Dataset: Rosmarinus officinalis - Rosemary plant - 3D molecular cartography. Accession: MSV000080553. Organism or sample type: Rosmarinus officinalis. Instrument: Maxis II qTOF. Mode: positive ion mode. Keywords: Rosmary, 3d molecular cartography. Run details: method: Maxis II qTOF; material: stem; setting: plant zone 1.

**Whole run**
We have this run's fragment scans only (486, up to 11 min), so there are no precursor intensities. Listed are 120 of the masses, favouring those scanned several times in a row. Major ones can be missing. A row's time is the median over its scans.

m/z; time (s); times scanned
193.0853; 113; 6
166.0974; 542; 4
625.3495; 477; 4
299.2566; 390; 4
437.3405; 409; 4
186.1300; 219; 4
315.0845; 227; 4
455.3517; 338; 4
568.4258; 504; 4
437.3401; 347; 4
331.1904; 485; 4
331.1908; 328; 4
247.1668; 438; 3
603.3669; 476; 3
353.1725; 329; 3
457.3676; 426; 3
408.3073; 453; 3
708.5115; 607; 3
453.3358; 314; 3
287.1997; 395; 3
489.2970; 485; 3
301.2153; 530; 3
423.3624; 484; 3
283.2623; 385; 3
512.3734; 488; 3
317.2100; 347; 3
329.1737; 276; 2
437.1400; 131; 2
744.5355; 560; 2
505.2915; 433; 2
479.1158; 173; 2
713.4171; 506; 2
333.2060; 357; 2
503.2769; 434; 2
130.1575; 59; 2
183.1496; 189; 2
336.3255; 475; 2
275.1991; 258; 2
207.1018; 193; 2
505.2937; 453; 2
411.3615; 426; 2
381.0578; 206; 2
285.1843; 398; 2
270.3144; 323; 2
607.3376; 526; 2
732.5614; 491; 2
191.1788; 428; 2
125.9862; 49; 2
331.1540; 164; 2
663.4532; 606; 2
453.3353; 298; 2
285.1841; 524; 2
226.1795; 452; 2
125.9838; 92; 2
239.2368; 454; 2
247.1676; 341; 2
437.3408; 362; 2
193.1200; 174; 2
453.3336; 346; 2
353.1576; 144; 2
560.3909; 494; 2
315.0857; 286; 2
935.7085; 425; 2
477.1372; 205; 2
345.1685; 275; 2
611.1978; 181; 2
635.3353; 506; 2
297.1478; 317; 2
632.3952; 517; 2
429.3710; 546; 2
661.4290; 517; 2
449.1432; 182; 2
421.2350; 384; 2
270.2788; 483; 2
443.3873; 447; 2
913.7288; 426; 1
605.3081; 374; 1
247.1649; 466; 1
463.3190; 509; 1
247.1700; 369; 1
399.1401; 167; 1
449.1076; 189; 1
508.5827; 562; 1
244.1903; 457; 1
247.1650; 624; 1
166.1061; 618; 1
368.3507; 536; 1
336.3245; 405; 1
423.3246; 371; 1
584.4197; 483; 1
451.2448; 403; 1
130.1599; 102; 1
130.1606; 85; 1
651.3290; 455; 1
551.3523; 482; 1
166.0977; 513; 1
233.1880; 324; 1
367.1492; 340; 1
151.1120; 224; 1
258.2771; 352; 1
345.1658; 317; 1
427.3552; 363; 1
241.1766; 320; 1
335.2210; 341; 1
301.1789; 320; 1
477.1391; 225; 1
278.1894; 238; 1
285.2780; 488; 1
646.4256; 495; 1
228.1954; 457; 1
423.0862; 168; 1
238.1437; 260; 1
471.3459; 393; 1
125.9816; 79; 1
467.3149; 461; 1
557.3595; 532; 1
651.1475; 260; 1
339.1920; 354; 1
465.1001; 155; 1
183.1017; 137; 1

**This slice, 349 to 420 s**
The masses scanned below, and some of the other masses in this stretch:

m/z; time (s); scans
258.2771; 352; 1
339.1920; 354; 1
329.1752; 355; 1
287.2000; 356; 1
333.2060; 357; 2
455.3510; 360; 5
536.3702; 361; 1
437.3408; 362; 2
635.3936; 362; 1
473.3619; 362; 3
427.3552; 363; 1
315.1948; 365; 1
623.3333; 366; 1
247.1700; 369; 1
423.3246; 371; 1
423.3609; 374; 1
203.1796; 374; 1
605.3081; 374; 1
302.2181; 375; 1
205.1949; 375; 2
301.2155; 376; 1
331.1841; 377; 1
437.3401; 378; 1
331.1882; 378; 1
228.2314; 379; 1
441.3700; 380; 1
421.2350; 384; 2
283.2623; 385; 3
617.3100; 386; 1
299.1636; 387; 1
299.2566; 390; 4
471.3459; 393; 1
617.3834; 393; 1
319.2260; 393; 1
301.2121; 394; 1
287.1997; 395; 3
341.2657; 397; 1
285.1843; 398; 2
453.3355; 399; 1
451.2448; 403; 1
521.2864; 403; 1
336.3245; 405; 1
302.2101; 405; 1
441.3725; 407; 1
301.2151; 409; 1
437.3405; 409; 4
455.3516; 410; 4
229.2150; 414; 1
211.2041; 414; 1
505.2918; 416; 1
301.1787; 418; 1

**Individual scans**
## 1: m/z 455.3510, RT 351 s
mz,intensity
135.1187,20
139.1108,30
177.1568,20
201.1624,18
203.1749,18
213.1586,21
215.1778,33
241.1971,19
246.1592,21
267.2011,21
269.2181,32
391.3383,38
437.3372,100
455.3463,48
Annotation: C30H47O3+; most likely C30H46O3 as [M+H]+. No structure assigned.

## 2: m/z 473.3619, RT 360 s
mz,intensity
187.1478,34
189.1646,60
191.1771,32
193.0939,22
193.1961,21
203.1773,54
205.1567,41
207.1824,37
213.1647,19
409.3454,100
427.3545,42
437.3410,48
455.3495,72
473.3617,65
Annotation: Ion formula C30H49O4+; adduct and structure open.
Peaks:
  473.3617 C30H49O4+ (precursor)
  455.3495 C30H47O3+
  437.3410 C30H45O2+
  427.3545 C29H47O2+
  409.3454 C29H45O+
  213.1647 C16H21+
  205.1567 C14H21O+
  203.1773 C15H23+
  189.1646 C14H21+
  187.1478 C14H19+

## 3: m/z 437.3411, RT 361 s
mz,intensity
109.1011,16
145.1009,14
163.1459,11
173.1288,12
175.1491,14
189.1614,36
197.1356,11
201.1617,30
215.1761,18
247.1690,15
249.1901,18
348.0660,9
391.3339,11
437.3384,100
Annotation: Ion formula C30H45O2+; adduct and structure open. May be an in-source fragment.

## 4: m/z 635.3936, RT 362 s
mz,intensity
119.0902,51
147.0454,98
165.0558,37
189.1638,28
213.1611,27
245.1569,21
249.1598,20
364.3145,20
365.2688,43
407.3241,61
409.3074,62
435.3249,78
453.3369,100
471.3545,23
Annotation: Ion formula C39H55O7+; adduct and structure open.

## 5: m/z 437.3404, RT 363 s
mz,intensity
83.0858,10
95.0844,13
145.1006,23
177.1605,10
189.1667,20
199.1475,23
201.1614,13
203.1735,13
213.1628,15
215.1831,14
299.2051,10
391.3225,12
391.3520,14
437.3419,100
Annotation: Ion formula C30H45O2+; adduct and structure open. May be an in-source fragment.

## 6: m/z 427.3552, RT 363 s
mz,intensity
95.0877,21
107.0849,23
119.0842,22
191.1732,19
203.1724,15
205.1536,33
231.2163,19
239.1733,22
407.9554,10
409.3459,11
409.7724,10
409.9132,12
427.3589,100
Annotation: Ion formula C29H47O2+; adduct and structure open. May be an in-source fragment.

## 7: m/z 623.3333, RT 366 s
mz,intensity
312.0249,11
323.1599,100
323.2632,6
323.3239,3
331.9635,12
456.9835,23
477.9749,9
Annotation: Ion formula probably C38H48NaO6+. Another ion of the same compound would help confirm this.
Peaks:
  323.1599 C19H24NaO3+

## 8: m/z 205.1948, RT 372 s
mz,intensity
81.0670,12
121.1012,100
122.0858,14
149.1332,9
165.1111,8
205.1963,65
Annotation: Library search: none. Tentative formulas, best first: C15H25+, score 0.62. Fragments with one fitting formula: 121.1012 C9H13+.

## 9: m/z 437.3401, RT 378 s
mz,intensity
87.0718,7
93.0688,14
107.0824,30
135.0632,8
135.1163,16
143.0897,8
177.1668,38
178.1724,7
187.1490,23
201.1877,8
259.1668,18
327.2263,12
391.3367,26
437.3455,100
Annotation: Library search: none. No formula scored well. Fragments with one fitting formula: 135.1163 C10H15+.

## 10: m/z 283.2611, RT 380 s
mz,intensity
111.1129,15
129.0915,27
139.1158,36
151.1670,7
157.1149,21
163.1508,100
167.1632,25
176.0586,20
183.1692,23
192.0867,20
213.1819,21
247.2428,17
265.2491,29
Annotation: Ion formula C18H35O2+; adduct and structure open. This scan alone may not settle the call. Some main peaks are unassigned, so the spectrum may be mixed.

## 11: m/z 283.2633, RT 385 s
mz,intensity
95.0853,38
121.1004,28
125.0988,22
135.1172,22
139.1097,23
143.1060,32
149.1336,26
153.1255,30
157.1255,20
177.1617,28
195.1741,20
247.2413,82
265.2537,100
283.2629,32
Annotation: Likely the lipid FA 18:1 (C18H34O2, [M+H]+).
Peaks:
  283.2629 C18H35O2+ (precursor)
  265.2537 C18H33O+
  247.2413 C18H31+
  195.1741 C13H23O+
  143.1060 C8H15O2+
  135.1172 C10H15+
  121.1004 C9H13+
  95.0853 C7H11+

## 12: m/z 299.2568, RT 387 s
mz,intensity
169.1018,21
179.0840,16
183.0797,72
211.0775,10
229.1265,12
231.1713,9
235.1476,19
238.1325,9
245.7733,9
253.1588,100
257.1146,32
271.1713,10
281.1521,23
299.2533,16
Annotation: Ion formula probably C18H35O3+. This scan alone may not settle the call. Some main peaks are unassigned, so the spectrum may be mixed.

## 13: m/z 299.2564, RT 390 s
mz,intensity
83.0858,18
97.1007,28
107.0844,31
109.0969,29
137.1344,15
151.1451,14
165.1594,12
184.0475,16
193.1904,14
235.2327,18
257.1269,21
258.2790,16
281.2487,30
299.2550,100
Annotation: C18H35O3+; most likely C18H34O3 as [M+H]+. No structure assigned.

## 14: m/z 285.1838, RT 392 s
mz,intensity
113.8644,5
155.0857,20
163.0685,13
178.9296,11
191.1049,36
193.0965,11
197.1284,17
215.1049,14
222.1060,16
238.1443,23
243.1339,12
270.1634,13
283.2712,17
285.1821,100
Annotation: Ion formula probably C19H25O2+. This scan alone may not settle the call.

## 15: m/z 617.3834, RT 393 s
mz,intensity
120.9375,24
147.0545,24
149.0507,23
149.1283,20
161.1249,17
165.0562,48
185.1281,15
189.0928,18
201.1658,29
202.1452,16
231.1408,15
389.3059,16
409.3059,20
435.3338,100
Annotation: Ion formula probably C39H53O6+. This scan alone may not settle the call. Some main peaks are unassigned, so the spectrum may be mixed.

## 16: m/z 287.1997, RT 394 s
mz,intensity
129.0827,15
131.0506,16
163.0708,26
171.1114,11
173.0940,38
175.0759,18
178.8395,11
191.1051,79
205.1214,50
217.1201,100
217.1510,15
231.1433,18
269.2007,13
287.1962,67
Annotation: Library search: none. Tentative formulas, best first: C19H27O2+, score 0.64. The first would be C19H26O2 as [M+H]+. Under C19H27O2+: assigned product ions: 217.1201 C14H17O2+, 205.1214 C13H17O2+, 191.1051 C12H15O2+, 175.0759 C11H11O2+.

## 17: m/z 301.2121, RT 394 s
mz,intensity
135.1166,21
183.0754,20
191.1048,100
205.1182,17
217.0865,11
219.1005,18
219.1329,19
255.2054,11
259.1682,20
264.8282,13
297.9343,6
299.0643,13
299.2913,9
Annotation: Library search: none. Tentative formulas, best first: C15H29N2O4+, score 0.63. The first would be C15H28N2O4 as [M+H]+. Under C15H29N2O4+: assigned product ions: 255.2054 C14H27N2O2+, 219.1329 C9H19N2O4+, 205.1182 C8H17N2O4+, 191.1048 C12H15O2+, 135.1166 C10H15+. Neutral losses: CH2O2 to 255.2054.

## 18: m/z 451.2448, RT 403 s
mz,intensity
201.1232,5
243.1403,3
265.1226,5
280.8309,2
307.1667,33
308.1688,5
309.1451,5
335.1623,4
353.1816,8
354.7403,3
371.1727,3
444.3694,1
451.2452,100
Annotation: Ion formula probably C26H36NaO5+. Another ion of the same compound would help confirm this.
Peaks:
  451.2452 C26H36NaO5+ (precursor)
  335.1623 C20H24NaO3+
  265.1226 C18H17O2+
  201.1232 C12H18NaO+

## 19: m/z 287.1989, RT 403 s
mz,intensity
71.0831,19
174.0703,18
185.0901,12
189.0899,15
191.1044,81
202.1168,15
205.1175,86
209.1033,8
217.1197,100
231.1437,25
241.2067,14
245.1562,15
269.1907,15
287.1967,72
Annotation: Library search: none. No formula scored well.

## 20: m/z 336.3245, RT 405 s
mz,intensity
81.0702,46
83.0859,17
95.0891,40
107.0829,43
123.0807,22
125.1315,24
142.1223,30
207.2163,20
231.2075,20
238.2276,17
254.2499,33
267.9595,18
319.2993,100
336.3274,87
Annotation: Tentatively the lipid FA 22:2 amide (C22H41NO, [M+H]+). This scan alone may not settle the call.
Peaks:
  336.3274 C22H42NO+ (precursor)
  319.2993 C22H39O+
  142.1223 C8H16NO+
  125.1315 C9H17+
  123.0807 C8H11O+
  83.0859 C6H11+
  81.0702 C6H9+

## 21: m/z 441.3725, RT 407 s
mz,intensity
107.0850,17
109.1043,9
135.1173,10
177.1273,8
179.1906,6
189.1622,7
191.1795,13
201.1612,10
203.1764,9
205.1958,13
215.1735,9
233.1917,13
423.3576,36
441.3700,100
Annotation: C30H49O2+; most likely C30H48O2 as [M+H]+. No structure assigned.
Peaks:
  441.3700 C30H49O2+ (precursor)
  423.3576 C30H47O+
  205.1958 C15H25+
  191.1795 C14H23+
  189.1622 C14H21+
  177.1273 C12H17O+
  135.1173 C10H15+
  107.0850 C8H11+
Possible structures for C30H48O2 [M+H]+ (probability):
  Betulinaldehyde, C=C(C)C1CCC2(C=O)CCC3(C)C(CCC4C5(C)CCC(O)C(C)(C)C5CCC43C)C12, p=24%
  Oleanolic aldehyde, CC1(C)CCC2(C=O)CCC3(C)C(=CCC4C5(C)CCC(O)C(C)(C)C5CCC43C)C2C1, p=9%
  Soyaspongenol C, CC1(C)C=CC2(C)CCC3(C)C(=CCC4C5(C)CCC(O)C(C)(CO)C5CCC43C)C2C1, p=9%
  ursolic aldehyde, CC1CCC2(C=O)CCC3(C)C(=CCC4C5(C)CCC(O)C(C)(C)C5CCC43C)C2C1C, p=5%
  something else, p=53%

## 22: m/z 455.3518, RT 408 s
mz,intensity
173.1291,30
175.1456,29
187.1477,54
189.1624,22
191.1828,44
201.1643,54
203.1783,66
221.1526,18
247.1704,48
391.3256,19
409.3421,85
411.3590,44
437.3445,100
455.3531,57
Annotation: Ion formula C30H47O3+; adduct and structure open.
Peaks:
  455.3531 C30H47O3+ (precursor)
  411.3590 C29H47O+
  409.3421 C29H45O+
  221.1526 C14H21O2+
  203.1783 C15H23+
  201.1643 C15H21+
  189.1624 C14H21+
  187.1477 C14H19+

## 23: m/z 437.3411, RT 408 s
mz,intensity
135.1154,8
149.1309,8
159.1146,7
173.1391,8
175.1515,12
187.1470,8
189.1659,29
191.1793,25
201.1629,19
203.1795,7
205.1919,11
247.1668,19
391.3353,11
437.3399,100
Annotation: Ion formula C30H45O2+; adduct and structure open.
Peaks:
  437.3399 C30H45O2+ (precursor)
  391.3353 C29H43+
  247.1668 C16H23O2+
  203.1795 C15H23+
  201.1629 C15H21+
  191.1793 C14H23+
  187.1470 C14H19+
  149.1309 C11H17+
  135.1154 C10H15+

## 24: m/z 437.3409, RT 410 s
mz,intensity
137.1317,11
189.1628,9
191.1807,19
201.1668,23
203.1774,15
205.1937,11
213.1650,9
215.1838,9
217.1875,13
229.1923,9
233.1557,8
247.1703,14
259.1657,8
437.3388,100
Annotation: Ion formula C30H45O2+; adduct and structure open.

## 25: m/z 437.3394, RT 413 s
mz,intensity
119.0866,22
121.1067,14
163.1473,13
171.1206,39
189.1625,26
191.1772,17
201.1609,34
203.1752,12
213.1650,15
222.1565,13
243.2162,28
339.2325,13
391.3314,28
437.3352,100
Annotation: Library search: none. No formula scored well. Neutral losses: CH2O2 to 391.3314. Fragments with one fitting formula: 163.1473 C12H19+.

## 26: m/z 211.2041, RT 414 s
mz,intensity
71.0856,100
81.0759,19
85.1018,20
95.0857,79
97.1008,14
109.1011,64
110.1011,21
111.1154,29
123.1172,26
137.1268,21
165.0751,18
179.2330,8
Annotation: Ion formula C14H27O+; adduct and structure open. This scan alone may not settle the call.
Peaks:
  123.1172 C9H15+
  111.1154 C8H15+
  109.1011 C8H13+
  97.1008 C7H13+
  95.0857 C7H11+
  85.1018 C6H13+
  71.0856 C5H11+

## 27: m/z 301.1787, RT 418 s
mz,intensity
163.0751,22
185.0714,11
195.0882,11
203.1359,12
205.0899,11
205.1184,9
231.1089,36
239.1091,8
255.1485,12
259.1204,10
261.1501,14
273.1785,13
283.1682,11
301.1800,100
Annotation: Ion formula C19H25O3+; adduct and structure open. This scan alone may not settle the call.

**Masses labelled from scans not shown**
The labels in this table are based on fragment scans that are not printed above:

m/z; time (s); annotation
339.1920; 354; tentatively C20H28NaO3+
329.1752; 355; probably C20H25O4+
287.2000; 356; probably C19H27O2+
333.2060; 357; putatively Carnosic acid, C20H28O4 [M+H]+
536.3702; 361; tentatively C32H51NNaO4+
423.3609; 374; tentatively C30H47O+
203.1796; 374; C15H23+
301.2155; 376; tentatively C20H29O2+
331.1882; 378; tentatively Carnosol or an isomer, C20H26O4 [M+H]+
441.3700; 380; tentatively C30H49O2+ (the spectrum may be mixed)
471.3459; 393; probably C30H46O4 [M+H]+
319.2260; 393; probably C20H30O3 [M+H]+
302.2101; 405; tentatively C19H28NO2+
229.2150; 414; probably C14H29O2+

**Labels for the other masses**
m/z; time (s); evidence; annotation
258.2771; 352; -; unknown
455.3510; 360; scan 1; probably C30H46O3 [M+H]+
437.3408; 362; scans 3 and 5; probably C30H45O2+
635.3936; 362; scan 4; probably C39H55O7+
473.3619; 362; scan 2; C30H49O4+
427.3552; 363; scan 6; probably C29H47O2+
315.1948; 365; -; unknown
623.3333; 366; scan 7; tentatively C38H48NaO6+
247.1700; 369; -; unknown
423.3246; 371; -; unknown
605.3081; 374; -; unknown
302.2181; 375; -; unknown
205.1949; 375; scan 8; unknown
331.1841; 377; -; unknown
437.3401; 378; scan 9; unknown
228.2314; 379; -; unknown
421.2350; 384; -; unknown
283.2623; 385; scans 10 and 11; likely FA 18:1, C18H34O2 [M+H]+
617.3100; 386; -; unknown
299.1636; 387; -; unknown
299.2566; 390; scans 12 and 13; probably C18H34O3 [M+H]+
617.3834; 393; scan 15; tentatively C39H53O6+ (the spectrum may be mixed)
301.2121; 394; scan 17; unknown
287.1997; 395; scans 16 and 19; unknown
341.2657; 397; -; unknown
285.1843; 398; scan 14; tentatively C19H25O2+
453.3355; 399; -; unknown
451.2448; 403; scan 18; tentatively C26H36NaO5+
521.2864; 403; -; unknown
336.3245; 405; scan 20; tentatively FA 22:2 amide, C22H41NO [M+H]+, usually a lab contaminant
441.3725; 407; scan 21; probably C30H48O2 [M+H]+
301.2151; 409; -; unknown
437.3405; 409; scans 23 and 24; C30H45O2+
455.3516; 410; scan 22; C30H47O3+
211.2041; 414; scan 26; probably C14H27O+
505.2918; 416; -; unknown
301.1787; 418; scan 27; probably C19H25O3+